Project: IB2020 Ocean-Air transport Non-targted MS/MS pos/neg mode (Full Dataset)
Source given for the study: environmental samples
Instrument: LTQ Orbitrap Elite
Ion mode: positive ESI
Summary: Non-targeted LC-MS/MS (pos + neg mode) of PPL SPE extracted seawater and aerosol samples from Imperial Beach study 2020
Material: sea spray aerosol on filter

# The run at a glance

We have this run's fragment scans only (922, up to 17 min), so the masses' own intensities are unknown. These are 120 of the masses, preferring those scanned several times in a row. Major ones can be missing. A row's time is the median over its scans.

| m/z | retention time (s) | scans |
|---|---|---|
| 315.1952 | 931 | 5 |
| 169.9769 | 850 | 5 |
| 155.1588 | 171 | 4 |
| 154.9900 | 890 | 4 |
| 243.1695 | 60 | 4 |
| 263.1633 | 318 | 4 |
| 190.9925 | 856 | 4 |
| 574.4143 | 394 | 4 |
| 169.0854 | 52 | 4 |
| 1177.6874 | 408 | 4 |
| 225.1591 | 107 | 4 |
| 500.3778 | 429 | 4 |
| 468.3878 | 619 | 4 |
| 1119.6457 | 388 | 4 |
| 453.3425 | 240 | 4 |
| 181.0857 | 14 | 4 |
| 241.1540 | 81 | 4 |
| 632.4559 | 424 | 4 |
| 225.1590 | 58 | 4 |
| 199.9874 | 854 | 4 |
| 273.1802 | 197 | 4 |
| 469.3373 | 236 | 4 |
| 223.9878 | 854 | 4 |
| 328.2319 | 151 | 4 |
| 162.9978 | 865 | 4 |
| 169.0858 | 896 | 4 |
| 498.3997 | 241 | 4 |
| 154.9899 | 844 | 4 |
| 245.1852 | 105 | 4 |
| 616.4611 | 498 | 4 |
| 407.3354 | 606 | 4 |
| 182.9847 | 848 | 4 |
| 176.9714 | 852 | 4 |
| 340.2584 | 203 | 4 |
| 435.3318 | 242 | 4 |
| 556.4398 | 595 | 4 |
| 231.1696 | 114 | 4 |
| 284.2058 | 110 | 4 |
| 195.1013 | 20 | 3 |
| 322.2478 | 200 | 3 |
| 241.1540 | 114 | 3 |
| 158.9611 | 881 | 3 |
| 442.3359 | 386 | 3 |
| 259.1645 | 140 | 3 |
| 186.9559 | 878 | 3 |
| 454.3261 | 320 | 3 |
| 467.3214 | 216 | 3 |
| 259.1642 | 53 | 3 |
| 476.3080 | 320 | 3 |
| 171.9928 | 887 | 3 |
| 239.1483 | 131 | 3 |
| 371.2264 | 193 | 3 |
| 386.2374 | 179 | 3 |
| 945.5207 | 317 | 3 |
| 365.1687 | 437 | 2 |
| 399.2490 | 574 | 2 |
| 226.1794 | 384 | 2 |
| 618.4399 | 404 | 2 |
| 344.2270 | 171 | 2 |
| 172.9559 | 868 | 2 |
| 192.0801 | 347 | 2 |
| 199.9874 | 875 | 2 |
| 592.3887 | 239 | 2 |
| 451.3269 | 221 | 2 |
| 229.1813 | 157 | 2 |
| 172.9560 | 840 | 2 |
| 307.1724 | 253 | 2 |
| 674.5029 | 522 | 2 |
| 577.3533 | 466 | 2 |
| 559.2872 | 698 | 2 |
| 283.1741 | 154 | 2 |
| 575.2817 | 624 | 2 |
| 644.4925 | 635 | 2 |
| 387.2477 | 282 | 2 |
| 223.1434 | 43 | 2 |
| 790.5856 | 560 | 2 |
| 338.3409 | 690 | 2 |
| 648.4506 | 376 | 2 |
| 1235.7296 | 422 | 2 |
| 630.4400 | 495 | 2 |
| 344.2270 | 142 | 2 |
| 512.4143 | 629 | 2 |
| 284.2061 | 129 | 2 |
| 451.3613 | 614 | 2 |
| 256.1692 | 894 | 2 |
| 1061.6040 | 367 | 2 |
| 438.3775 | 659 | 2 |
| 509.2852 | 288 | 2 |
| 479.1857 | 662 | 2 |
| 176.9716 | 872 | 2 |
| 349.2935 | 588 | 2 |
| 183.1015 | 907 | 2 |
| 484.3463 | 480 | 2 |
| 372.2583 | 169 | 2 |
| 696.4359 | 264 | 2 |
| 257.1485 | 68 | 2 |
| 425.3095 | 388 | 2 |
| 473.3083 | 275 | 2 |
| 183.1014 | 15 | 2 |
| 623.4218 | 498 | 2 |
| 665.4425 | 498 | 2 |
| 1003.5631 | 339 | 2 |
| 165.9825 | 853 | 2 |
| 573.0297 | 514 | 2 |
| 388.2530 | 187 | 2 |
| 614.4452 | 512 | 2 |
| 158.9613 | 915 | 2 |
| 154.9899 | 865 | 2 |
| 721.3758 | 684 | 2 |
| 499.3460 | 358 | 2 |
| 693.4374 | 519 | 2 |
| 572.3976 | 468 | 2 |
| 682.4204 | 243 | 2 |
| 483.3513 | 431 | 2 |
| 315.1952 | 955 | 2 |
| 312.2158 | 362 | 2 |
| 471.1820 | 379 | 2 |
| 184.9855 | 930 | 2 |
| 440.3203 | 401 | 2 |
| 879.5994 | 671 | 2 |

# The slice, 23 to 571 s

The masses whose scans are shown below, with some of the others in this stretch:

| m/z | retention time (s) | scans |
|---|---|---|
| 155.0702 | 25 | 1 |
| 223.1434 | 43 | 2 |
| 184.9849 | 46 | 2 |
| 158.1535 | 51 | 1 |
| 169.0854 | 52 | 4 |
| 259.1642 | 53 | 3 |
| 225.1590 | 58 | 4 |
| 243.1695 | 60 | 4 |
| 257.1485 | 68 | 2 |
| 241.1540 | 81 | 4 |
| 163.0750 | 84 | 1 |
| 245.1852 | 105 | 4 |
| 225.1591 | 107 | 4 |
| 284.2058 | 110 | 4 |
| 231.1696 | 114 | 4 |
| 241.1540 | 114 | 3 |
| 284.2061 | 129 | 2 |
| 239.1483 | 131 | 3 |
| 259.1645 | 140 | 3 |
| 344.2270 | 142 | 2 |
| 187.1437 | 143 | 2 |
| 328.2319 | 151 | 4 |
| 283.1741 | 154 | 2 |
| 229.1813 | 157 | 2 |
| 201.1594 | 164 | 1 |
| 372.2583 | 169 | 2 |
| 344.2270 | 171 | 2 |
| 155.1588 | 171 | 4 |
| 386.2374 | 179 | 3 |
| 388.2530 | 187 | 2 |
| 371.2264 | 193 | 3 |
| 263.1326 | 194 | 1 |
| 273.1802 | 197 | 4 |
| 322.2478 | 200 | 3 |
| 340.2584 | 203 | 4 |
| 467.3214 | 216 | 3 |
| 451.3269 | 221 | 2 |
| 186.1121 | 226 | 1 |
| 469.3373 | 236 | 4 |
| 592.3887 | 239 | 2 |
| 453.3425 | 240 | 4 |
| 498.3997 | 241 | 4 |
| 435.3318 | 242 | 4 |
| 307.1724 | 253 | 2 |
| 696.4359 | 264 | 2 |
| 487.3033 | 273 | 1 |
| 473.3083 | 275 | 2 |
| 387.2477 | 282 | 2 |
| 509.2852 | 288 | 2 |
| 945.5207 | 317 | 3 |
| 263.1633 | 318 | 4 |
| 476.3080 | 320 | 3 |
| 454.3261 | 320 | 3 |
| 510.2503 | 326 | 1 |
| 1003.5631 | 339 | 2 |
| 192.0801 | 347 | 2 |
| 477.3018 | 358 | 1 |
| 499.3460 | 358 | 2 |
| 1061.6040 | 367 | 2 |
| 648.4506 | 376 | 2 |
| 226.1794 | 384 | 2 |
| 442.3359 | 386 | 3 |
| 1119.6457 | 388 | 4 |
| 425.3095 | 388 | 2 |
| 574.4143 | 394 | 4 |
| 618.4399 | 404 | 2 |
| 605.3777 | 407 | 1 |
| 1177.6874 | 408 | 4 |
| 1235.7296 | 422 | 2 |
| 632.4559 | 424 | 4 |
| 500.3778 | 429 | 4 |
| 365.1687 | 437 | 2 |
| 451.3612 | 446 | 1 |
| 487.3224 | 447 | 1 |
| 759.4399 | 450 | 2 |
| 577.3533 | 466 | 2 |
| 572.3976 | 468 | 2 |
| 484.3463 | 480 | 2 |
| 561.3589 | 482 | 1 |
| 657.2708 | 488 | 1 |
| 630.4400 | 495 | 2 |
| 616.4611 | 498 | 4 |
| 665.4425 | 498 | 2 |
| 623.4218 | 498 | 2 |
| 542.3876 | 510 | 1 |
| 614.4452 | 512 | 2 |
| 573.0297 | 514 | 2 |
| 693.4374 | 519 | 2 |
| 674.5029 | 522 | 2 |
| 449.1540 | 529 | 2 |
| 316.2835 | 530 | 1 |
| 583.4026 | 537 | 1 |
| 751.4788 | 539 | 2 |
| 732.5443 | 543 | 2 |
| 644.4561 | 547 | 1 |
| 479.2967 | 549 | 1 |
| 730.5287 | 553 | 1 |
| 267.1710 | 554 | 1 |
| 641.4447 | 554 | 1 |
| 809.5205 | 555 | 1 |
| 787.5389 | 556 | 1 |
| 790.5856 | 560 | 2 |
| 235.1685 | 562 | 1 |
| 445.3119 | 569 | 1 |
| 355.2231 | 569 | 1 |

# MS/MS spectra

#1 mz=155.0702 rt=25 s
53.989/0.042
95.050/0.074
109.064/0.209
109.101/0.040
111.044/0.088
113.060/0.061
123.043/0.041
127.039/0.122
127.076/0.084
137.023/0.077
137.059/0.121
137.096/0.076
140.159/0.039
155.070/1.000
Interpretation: C8H11O3+; most likely C8H10O3 as [M+H]+. No structure assigned. This scan alone may not settle the call.
Annotated peaks:
95.050: C6H7O+ loss of C2H4O2
109.064: C7H9O+ loss of CH2O2
111.044: C6H7O2+ loss of C2H4O
113.060: C6H9O2+ loss of C2H2O
123.043: C7H7O2+ loss of CH4O
127.039: C6H7O3+ loss of C2H4
127.076: C7H11O2+ loss of CO
137.059: C8H9O2+ loss of H2O
155.070: C8H11O3+ (precursor)
Chance of each structure for C8H10O3 [M+H]+:
Terrein, CC=CC1=CC(=O)C(O)C1O 13%
Nemanifuranone A, CC=CC1=C(C)C(=O)C(O)O1 8%
4,5-Dihydroxy-2-propenylcyclopent-2-enone, CC=CC1=CC(O)C(O)C1=O 3%
none of these 76%

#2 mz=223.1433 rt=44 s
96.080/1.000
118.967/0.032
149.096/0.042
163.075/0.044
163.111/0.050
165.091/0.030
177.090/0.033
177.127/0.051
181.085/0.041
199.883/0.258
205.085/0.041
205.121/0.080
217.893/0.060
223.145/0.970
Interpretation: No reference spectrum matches. Candidate ion formulas, none certain: C12H19N2O2+, score 0.13. Fragments with one fitting formula: 96.080 C6H10N+.

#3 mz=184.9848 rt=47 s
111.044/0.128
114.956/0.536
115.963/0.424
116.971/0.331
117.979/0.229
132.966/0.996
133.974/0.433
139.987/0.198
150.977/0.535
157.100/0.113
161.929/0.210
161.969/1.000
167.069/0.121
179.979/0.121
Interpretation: Reads as inorganic or metal-containing ion.

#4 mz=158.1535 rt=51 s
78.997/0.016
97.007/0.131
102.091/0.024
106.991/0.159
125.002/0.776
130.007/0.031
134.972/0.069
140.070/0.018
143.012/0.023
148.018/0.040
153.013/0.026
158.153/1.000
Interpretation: Ion formula probably C9H20NO+. The call may need more than this one scan.

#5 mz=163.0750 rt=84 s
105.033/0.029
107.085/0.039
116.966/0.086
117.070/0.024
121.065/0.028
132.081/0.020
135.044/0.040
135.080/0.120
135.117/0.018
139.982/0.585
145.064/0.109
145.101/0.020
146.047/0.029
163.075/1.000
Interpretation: The ion is C10H11O2+.

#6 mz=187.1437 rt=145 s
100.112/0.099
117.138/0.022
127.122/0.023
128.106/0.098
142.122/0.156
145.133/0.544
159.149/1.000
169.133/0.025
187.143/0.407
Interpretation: Tentatively N-(6-formamidohexyl)acetamide, CC(=O)NCCCCCCNC=O (C9H18N2O2, [M+H]+). Likely class: Carboxylic acids and derivatives.
Annotated peaks:
100.112: C6H14N+ loss of C3H5NO2
128.106: C7H14NO+ loss of C2H5NO
142.122: C8H16NO+ loss of CH3NO
145.133: C7H17N2O+ loss of C2H2O
159.149: C8H19N2O+ loss of CO
187.143: C9H19N2O2+ (precursor)
Chance of each structure for C9H18N2O2 [M+H]+:
N-(6-formamidohexyl)acetamide, CC(=O)NCCCCCCNC=O 65%
none of these 35%

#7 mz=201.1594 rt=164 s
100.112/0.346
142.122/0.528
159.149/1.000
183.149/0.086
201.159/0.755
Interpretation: Tentatively N,n'-diacetyl-1,6-diaminohexane, CC(=O)NCCCCCCNC(C)=O (C10H20N2O2, [M+H]+).
Annotated peaks:
100.112: C6H14N+ loss of C4H7NO2
142.122: C8H16NO+ loss of C2H5NO
159.149: C8H19N2O+ loss of C2H2O
183.149: C10H19N2O+ loss of H2O
201.159: C10H21N2O2+ (precursor)
Chance of each structure for C10H20N2O2 [M+H]+:
N,n'-diacetyl-1,6-diaminohexane, CC(=O)NCCCCCCNC(C)=O 61%
none of these 39%

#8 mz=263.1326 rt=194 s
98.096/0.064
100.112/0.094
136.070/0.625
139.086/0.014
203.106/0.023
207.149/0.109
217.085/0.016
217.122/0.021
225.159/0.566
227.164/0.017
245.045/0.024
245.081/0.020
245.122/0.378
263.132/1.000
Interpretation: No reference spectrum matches. No confident formula. Neutral losses: H2O to 245.122. Fragments with one fitting formula: 98.096 C6H12N+.

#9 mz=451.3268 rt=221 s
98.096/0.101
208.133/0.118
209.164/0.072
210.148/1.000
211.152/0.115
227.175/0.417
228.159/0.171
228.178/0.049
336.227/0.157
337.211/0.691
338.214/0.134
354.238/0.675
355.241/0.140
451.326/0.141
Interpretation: C24H43N4O4+; most likely C24H42N4O4 as [M+H]+. No structure assigned.
Annotated peaks:
98.096: C6H12N+
208.133: C12H18NO2+
209.164: C12H21N2O+
210.148: C12H20NO2+
227.175: C12H23N2O2+
228.159: C12H22NO3+
336.227: C18H30N3O3+ loss of C6H13NO
337.211: C18H29N2O4+ loss of C6H14N2
354.238: C18H32N3O4+ loss of C6H11N
451.326: C24H43N4O4+ (precursor)
Chance of each structure for C24H42N4O4 [M+H]+:
O=C1CCCCC(=O)NCCCCCCNC(=O)CCCCC(=O)NCCCCC=CN1 (in silico) 15%
none of these 85%

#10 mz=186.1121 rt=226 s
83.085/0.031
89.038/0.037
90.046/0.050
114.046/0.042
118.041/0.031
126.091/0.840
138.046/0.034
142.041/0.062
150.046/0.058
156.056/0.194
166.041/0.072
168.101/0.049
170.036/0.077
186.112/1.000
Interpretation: Ion formula probably C9H16NO3+.
Annotated peaks:
89.038: C7H5+
126.091: C7H12NO+ loss of C2H4O2
168.101: C9H14NO2+ loss of H2O
186.112: C9H16NO3+ (precursor)

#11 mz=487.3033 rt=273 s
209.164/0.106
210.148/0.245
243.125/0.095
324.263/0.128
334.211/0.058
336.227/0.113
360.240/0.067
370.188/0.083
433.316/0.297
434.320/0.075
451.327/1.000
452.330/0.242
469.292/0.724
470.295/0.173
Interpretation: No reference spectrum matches. No confident formula. Neutral losses: H2O to 469.292, HCl to 451.327.

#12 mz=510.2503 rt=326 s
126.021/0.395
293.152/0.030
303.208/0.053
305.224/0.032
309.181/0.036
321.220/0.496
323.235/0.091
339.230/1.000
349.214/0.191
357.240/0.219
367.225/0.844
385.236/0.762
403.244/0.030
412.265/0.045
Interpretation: Likely Taurodehydrocholic acid, CC(CCC(=O)NCCS(=O)(=O)O)C1CCC2C3C(=O)CC4CC(=O)CCC4(C)C3CC(=O)C12C or a close isomer (C26H39NO7S, [M+H]+). Likely class: Steroids and steroid derivatives.
Annotated peaks:
126.021: C2H8NO3S+
321.220: C23H29O+
323.235: C23H31O+ loss of C3H9NO6S
339.230: C23H31O2+ loss of C3H9NO5S
349.214: C24H29O2+
357.240: C23H33O3+ loss of C3H7NO4S
367.225: C24H31O3+
385.236: C24H33O4+ loss of C2H7NO3S
Chance of each structure for C26H39NO7S [M+H]+:
Taurodehydrocholic acid, CC(CCC(=O)NCCS(=O)(=O)O)C1CCC2C3C(=O)CC4CC(=O)CCC4(C)C3CC(=O)C12C 9%
CC(CCC(=O)NCCS(=O)(=O)O)C1CCC2C3CC(=O)C4CC(=O)CCC4(C)C3CC(=O)C12C (in silico) 3%
none of these 88%

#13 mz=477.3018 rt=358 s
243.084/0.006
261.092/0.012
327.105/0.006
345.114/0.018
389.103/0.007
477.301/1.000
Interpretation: The ion is C22H46NaO9+. Another ion of the same compound would help confirm this.

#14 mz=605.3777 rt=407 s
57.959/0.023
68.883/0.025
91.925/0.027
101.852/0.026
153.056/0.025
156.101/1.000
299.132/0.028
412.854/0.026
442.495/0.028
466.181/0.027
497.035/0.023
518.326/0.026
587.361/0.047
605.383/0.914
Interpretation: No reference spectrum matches. Candidate ion formulas, none certain: C33H53N2O8+, score 0.14. Fragments with one fitting formula: 156.101 C8H14NO2+.

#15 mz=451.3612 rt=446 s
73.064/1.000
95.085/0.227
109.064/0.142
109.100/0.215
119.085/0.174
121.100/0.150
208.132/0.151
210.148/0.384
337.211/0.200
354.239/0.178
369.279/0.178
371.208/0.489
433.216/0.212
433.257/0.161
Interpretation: The ion is C24H51O7+. This scan alone may not settle the call.
Annotated peaks:
73.064: C4H9O+
95.085: C7H11+
109.064: C7H9O+
109.100: C8H13+
119.085: C9H11+
121.100: C9H13+

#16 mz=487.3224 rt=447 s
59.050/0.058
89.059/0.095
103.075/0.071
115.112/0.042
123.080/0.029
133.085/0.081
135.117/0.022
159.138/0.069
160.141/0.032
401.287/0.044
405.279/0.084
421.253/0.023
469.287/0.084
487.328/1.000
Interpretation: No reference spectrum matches. No confident formula. Fragments with one fitting formula: 135.117 C10H15+, 133.085 C6H13O3+, 123.080 C8H11O+, 115.112 C7H15O+, 103.075 C5H11O2+, 89.059 C4H9O2+. Possible markers: 133.085 (polyethylene glycol unit), 89.059 (polyethylene glycol unit).

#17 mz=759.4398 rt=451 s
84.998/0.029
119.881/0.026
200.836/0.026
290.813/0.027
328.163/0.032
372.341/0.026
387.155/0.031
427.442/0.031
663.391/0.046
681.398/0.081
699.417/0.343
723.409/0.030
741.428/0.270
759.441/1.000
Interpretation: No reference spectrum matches. No confident formula. Neutral losses: H2O to 741.428, C2H4O2 to 699.417.

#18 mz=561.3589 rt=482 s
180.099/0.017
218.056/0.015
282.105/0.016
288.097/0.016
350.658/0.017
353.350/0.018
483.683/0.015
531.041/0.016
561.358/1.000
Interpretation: The ion is C27H54NaO10+. Another ion of the same compound would help confirm this.

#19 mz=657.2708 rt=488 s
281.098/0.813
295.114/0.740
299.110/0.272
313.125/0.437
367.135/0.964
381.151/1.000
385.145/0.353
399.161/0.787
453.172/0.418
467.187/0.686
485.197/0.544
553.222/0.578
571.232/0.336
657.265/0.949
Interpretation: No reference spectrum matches. Candidate ion formulas, none certain: C29H46NaO15+, score 0.39.

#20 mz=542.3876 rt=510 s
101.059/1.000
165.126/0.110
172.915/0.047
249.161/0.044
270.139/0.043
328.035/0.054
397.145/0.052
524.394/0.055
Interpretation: C26H56NO10+; most likely C26H52O10 as [M+NH4]+. No structure assigned. This scan alone may not settle the call.
Annotated peaks:
101.059: C5H9O2+
165.126: C11H17O+
Chance of each structure for C26H52O10 [M+NH4]+:
CC(=O)OCC(C)OCC(C)OCC(C)OCC(C)OCC(C)OCC(C)OCC(C)OCC(C)O (in silico) 11%
CC(=O)OCCCOCCCOCCCOCCCOCCCOCCCOCCCOCCCO 6%
none of these 83%

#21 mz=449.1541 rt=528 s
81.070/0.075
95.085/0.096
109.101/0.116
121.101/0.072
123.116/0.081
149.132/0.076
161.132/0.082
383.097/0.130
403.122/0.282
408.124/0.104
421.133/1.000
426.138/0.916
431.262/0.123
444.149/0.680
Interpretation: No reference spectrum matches. No confident formula. Fragments with one fitting formula: 161.132 C12H17+, 149.132 C11H17+, 123.116 C9H15+, 121.101 C9H13+, 109.101 C8H13+, 95.085 C7H11+, 81.070 C6H9+.

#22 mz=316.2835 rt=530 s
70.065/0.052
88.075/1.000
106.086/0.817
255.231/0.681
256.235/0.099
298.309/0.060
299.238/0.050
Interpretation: Likely N,N-bis(2-hydroxyethyl)tetradecanamide, CCCCCCCCCCCCCC(=O)N(CCO)CCO or a close isomer (C18H37NO3, [M+H]+).
Annotated peaks:
70.065: C4H8N+
88.075: C4H10NO+
106.086: C4H12NO2+
255.231: C16H31O2+ loss of C2H7NO

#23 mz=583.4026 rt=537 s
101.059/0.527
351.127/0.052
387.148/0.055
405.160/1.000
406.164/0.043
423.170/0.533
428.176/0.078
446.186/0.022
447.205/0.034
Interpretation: Ion formula probably C29H59O11+. Another ion of the same compound would help confirm this. Some main peaks are unassigned, so the spectrum may be mixed.

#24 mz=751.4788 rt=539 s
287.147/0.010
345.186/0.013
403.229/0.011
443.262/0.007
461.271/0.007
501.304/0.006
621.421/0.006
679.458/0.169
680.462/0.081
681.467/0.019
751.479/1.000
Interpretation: Ion formula probably C44H68N2O6P+. This scan alone may not settle the call.
Annotated peaks:
679.458: C41H64N2O4P+ loss of C3H4O2
751.479: C44H68N2O6P+ (precursor)

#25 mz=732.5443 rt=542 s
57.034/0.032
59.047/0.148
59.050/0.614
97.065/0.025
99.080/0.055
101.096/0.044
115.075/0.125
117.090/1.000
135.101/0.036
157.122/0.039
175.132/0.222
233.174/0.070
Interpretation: Likely PPG (12), CC(O)COC(C)COC(C)COC(C)COC(C)COC(C)COC(C)COC(C)COC(C)COC(C)COC(C)COC(C)CO (C36H74O13, [M+NH4]+).
Annotated peaks:
59.050: C3H7O+
99.080: C6H11O+
101.096: C6H13O+
115.075: C6H11O2+
117.090: C6H13O2+
175.132: C9H19O3+
233.174: C12H25O4+
Chance of each structure for C36H74O13 [M+NH4]+:
PPG (12), CC(O)COC(C)COC(C)COC(C)COC(C)COC(C)COC(C)COC(C)COC(C)COC(C)COC(C)COC(C)CO 87%
none of these 13%

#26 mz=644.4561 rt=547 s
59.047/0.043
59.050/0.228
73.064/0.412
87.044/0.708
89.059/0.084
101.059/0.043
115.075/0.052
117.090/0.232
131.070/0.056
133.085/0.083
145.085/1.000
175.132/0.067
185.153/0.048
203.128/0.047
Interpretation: C31H66NO12+; most likely C31H62O12 as [M+NH4]+. No structure assigned.
Annotated peaks:
59.050: C3H7O+
73.064: C4H9O+
87.044: C4H7O2+
89.059: C4H9O2+
101.059: C5H9O2+
115.075: C6H11O2+
117.090: C6H13O2+
131.070: C6H11O3+
133.085: C6H13O3+
145.085: C7H13O3+
175.132: C9H19O3+
185.153: C11H21O2+
203.128: C10H19O4+

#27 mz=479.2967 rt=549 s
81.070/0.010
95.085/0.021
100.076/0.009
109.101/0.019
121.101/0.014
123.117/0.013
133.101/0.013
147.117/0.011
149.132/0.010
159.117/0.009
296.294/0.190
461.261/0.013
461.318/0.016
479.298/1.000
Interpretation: Ion formula probably C25H44NaO7+. The call may need more than this one scan.

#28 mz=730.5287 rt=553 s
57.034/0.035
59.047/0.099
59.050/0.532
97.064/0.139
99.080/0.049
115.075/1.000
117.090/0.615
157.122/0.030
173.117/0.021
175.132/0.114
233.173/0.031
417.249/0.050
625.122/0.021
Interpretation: C36H76NO13+; most likely C36H72O13 as [M+NH4]+. No structure assigned.
Annotated peaks:
59.050: C3H7O+
97.064: C6H9O+
99.080: C6H11O+
115.075: C6H11O2+
117.090: C6H13O2+
175.132: C9H19O3+
Chance of each structure for C36H72O13 [M+NH4]+:
CC(O)COC(C)COC(C)COC(C)COC(C)COC(C)COC(C)COC(C)COC(C)COC(C)COC(C)COCC1CO1 (in silico) 11%
none of these 89%

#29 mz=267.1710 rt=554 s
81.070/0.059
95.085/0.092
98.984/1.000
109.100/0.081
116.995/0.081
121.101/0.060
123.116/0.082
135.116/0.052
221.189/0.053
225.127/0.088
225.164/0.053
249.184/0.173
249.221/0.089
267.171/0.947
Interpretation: Tentatively Tributyl phosphate, CCCCOP(=O)(OCCCC)OCCCC (C12H27O4P, [M+H]+). Likely class: Organic phosphoric acids and derivatives.
Annotated peaks:
81.070: C6H9+
95.085: C7H11+
98.984: H4O4P+ loss of C12H24
109.100: C8H13+
121.101: C9H13+
123.116: C9H15+
135.116: C10H15+
267.171: C12H28O4P+ (precursor)
Chance of each structure for C12H27O4P [M+H]+:
Tributyl phosphate, CCCCOP(=O)(OCCCC)OCCCC 58%
none of these 42%

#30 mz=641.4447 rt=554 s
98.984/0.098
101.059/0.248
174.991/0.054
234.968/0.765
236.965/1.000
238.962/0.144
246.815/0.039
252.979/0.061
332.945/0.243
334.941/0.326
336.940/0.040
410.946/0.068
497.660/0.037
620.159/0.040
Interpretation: Ion formula probably C32H65O12+. Another ion of the same compound would help confirm this. Some main peaks are unassigned, so the spectrum may be mixed.

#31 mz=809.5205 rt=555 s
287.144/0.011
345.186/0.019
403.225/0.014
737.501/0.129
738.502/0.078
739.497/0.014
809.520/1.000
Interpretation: C39H78NaO15+; most likely C39H78O15 as [M+Na]+. No structure assigned. Another ion of the same compound would help confirm this.
Annotated peaks:
345.186: C15H30NaO7+
403.225: C27H31O3+
809.520: C39H78NaO15+ (precursor)

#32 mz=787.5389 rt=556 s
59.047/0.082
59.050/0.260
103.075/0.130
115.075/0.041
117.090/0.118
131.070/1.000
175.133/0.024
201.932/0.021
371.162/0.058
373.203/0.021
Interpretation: Comes out with scan 31, and together they fit one molecule, C39H78O15, as [M+Na]+ there and [M+H]+ here. So this ion is probably C39H79O15+.
Annotated peaks:
59.050: C3H7O+
103.075: C5H11O2+
115.075: C6H11O2+
117.090: C6H13O2+
131.070: C6H11O3+

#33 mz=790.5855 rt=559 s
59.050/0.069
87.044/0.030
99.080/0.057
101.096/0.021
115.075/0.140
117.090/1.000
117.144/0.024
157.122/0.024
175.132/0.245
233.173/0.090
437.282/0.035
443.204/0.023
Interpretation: Likely CC(O)COC(C)COC(C)COC(C)COC(C)COC(C)COC(C)COC(C)COC(C)COC(C)COC(C)COC(C)COC(C)CO (C39H80O14, [M+NH4]+).
Annotated peaks:
59.050: C3H7O+
99.080: C6H11O+
115.075: C6H11O2+
117.090: C6H13O2+
175.132: C9H19O3+
233.173: C12H25O4+
Chance of each structure for C39H80O14 [M+NH4]+:
CC(O)COC(C)COC(C)COC(C)COC(C)COC(C)COC(C)COC(C)COC(C)COC(C)COC(C)COC(C)COC(C)CO 74%
none of these 26%

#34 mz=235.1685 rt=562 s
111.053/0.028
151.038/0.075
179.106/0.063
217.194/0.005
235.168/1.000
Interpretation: Ion formula probably C15H23O2+.

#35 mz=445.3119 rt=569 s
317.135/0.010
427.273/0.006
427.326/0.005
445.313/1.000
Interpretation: The ion is C22H46NaO7+. Another ion of the same compound would help confirm this.

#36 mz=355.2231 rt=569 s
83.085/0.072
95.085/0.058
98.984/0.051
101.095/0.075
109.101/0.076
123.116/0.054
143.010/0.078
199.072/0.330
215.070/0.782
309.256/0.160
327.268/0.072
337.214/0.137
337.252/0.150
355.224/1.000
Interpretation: Ion formula probably C16H36O6P+. This scan alone may not settle the call.

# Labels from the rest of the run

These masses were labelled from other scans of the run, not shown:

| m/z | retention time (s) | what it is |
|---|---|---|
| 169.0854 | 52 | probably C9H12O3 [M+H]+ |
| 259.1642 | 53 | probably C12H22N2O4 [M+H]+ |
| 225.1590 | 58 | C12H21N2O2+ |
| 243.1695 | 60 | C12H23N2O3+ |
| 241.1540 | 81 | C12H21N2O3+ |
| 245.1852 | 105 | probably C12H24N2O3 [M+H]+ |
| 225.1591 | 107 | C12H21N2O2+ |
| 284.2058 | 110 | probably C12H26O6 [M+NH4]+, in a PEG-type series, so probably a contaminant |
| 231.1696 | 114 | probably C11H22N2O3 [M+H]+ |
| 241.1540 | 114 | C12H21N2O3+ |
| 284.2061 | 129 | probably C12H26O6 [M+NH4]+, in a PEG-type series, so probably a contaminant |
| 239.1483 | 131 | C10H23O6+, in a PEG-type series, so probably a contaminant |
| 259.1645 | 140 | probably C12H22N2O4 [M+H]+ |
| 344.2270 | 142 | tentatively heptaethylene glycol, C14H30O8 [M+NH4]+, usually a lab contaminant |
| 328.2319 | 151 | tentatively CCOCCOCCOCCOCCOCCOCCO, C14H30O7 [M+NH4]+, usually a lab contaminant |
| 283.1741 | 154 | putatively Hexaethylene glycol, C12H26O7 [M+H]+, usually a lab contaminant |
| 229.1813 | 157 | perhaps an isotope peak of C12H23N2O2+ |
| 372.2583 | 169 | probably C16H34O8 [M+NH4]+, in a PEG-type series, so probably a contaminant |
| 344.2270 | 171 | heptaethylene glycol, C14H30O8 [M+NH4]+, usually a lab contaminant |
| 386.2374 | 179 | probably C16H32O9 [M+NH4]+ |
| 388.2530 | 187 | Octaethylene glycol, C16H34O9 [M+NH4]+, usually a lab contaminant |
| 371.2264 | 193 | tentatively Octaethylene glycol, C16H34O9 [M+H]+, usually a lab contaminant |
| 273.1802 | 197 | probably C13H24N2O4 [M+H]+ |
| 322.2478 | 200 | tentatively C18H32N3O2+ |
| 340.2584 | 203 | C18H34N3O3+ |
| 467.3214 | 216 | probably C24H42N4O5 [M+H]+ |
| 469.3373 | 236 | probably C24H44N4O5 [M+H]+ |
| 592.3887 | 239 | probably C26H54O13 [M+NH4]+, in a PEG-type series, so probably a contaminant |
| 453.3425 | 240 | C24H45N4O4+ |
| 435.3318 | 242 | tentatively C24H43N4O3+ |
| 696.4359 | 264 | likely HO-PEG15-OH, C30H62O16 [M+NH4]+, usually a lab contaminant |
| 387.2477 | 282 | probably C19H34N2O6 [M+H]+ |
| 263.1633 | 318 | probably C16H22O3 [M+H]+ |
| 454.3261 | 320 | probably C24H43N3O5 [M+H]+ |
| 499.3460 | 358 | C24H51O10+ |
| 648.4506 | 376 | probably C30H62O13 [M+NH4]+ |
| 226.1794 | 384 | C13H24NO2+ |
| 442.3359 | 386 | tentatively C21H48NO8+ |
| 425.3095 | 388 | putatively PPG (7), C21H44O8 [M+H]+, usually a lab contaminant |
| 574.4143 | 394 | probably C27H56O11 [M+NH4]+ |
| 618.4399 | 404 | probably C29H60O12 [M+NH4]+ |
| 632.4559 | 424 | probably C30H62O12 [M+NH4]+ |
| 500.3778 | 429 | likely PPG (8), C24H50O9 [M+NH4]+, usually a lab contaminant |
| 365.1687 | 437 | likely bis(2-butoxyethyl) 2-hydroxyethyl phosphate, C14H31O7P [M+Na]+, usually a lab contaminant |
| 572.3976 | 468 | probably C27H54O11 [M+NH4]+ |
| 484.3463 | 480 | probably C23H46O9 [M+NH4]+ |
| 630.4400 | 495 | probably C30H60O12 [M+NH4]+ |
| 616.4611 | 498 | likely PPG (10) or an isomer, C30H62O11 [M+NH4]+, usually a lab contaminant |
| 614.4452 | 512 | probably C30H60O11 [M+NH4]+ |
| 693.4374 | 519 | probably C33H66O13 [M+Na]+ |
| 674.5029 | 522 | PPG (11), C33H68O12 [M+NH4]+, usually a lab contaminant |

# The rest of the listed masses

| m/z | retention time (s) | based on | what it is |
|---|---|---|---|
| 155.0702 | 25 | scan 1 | probably C8H10O3 [M+H]+ |
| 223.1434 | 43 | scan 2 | no label |
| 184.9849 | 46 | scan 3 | probably an inorganic or metal-containing ion |
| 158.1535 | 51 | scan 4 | tentatively C9H20NO+ |
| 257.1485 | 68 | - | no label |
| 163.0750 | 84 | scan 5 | probably C10H11O2+ |
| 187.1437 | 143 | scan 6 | tentatively N-(6-formamidohexyl)acetamide, C9H18N2O2 [M+H]+ |
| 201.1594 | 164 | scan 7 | tentatively N,n'-diacetyl-1,6-diaminohexane, C10H20N2O2 [M+H]+ |
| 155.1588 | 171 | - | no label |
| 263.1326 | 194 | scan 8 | no label |
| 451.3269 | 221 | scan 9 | probably C24H42N4O4 [M+H]+ |
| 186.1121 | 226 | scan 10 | tentatively C9H16NO3+ |
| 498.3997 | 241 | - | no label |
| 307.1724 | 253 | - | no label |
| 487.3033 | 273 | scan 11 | no label |
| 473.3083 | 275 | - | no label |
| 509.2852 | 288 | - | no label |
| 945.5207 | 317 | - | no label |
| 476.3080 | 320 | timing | probably [M+Na]+ of the molecule that gives 454.3261 (C24H43N3O5) |
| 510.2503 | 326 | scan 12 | likely Taurodehydrocholic acid or an isomer, C26H39NO7S [M+H]+ |
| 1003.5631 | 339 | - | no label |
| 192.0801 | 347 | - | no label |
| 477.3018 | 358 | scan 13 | probably C22H46NaO9+ |
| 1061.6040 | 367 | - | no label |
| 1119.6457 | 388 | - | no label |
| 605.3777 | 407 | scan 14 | no label |
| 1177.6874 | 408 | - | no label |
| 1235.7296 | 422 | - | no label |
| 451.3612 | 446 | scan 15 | probably C24H51O7+ |
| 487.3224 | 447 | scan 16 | no label |
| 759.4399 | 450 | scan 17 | no label |
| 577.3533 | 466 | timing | probably [M+Na]+ of the molecule that gives 572.3976 (C27H54O11) |
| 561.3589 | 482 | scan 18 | probably C27H54NaO10+ |
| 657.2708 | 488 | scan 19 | no label |
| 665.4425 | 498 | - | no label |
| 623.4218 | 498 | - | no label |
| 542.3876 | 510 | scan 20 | probably C26H52O10 [M+NH4]+ |
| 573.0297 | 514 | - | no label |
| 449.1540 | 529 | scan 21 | no label |
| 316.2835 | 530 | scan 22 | likely N,N-bis(2-hydroxyethyl)tetradecanamide or an isomer, C18H37NO3 [M+H]+, usually a lab contaminant |
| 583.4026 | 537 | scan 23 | tentatively C29H59O11+ (the spectrum may be mixed) |
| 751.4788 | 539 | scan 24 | tentatively C44H68N2O6P+ |
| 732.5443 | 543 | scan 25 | likely PPG (12), C36H74O13 [M+NH4]+, usually a lab contaminant |
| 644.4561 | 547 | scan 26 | probably C31H62O12 [M+NH4]+ |
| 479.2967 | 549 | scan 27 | tentatively C25H44NaO7+ |
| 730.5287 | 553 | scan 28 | probably C36H72O13 [M+NH4]+ |
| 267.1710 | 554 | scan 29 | tentatively Tributyl phosphate, C12H27O4P [M+H]+, usually a lab contaminant |
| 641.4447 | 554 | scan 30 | tentatively C32H65O12+ (the spectrum may be mixed) |
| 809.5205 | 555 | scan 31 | probably C39H78O15 [M+Na]+ |
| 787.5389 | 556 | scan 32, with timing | probably [M+H]+ of the molecule that gives 809.5205 (C39H78O15) |
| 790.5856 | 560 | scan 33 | likely CC(O)COC(C)COC(C)COC(C)COC(C)COC(C)COC(C)COC(C)COC(C)COC(C)COC(C)COC(C)COC(C)CO, C39H80O14 [M+NH4]+, usually a lab contaminant |
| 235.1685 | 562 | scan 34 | tentatively C15H23O2+ |
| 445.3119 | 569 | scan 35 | probably C22H46NaO7+ |
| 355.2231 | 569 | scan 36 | tentatively C16H36O6P+ |

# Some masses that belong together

- At 320 s, 2 masses probably come from one molecule, C24H43N3O5: 454.3261 [M+H]+ and 476.3080 [M+Na]+.
- At 468 s, 2 masses probably come from one molecule, C27H54O11: 572.3976 [M+NH4]+ and 577.3533 [M+Na]+.
- At 555 s, 2 masses probably come from one molecule, C39H78O15: 809.5205 [M+Na]+ and 787.5389 [M+H]+.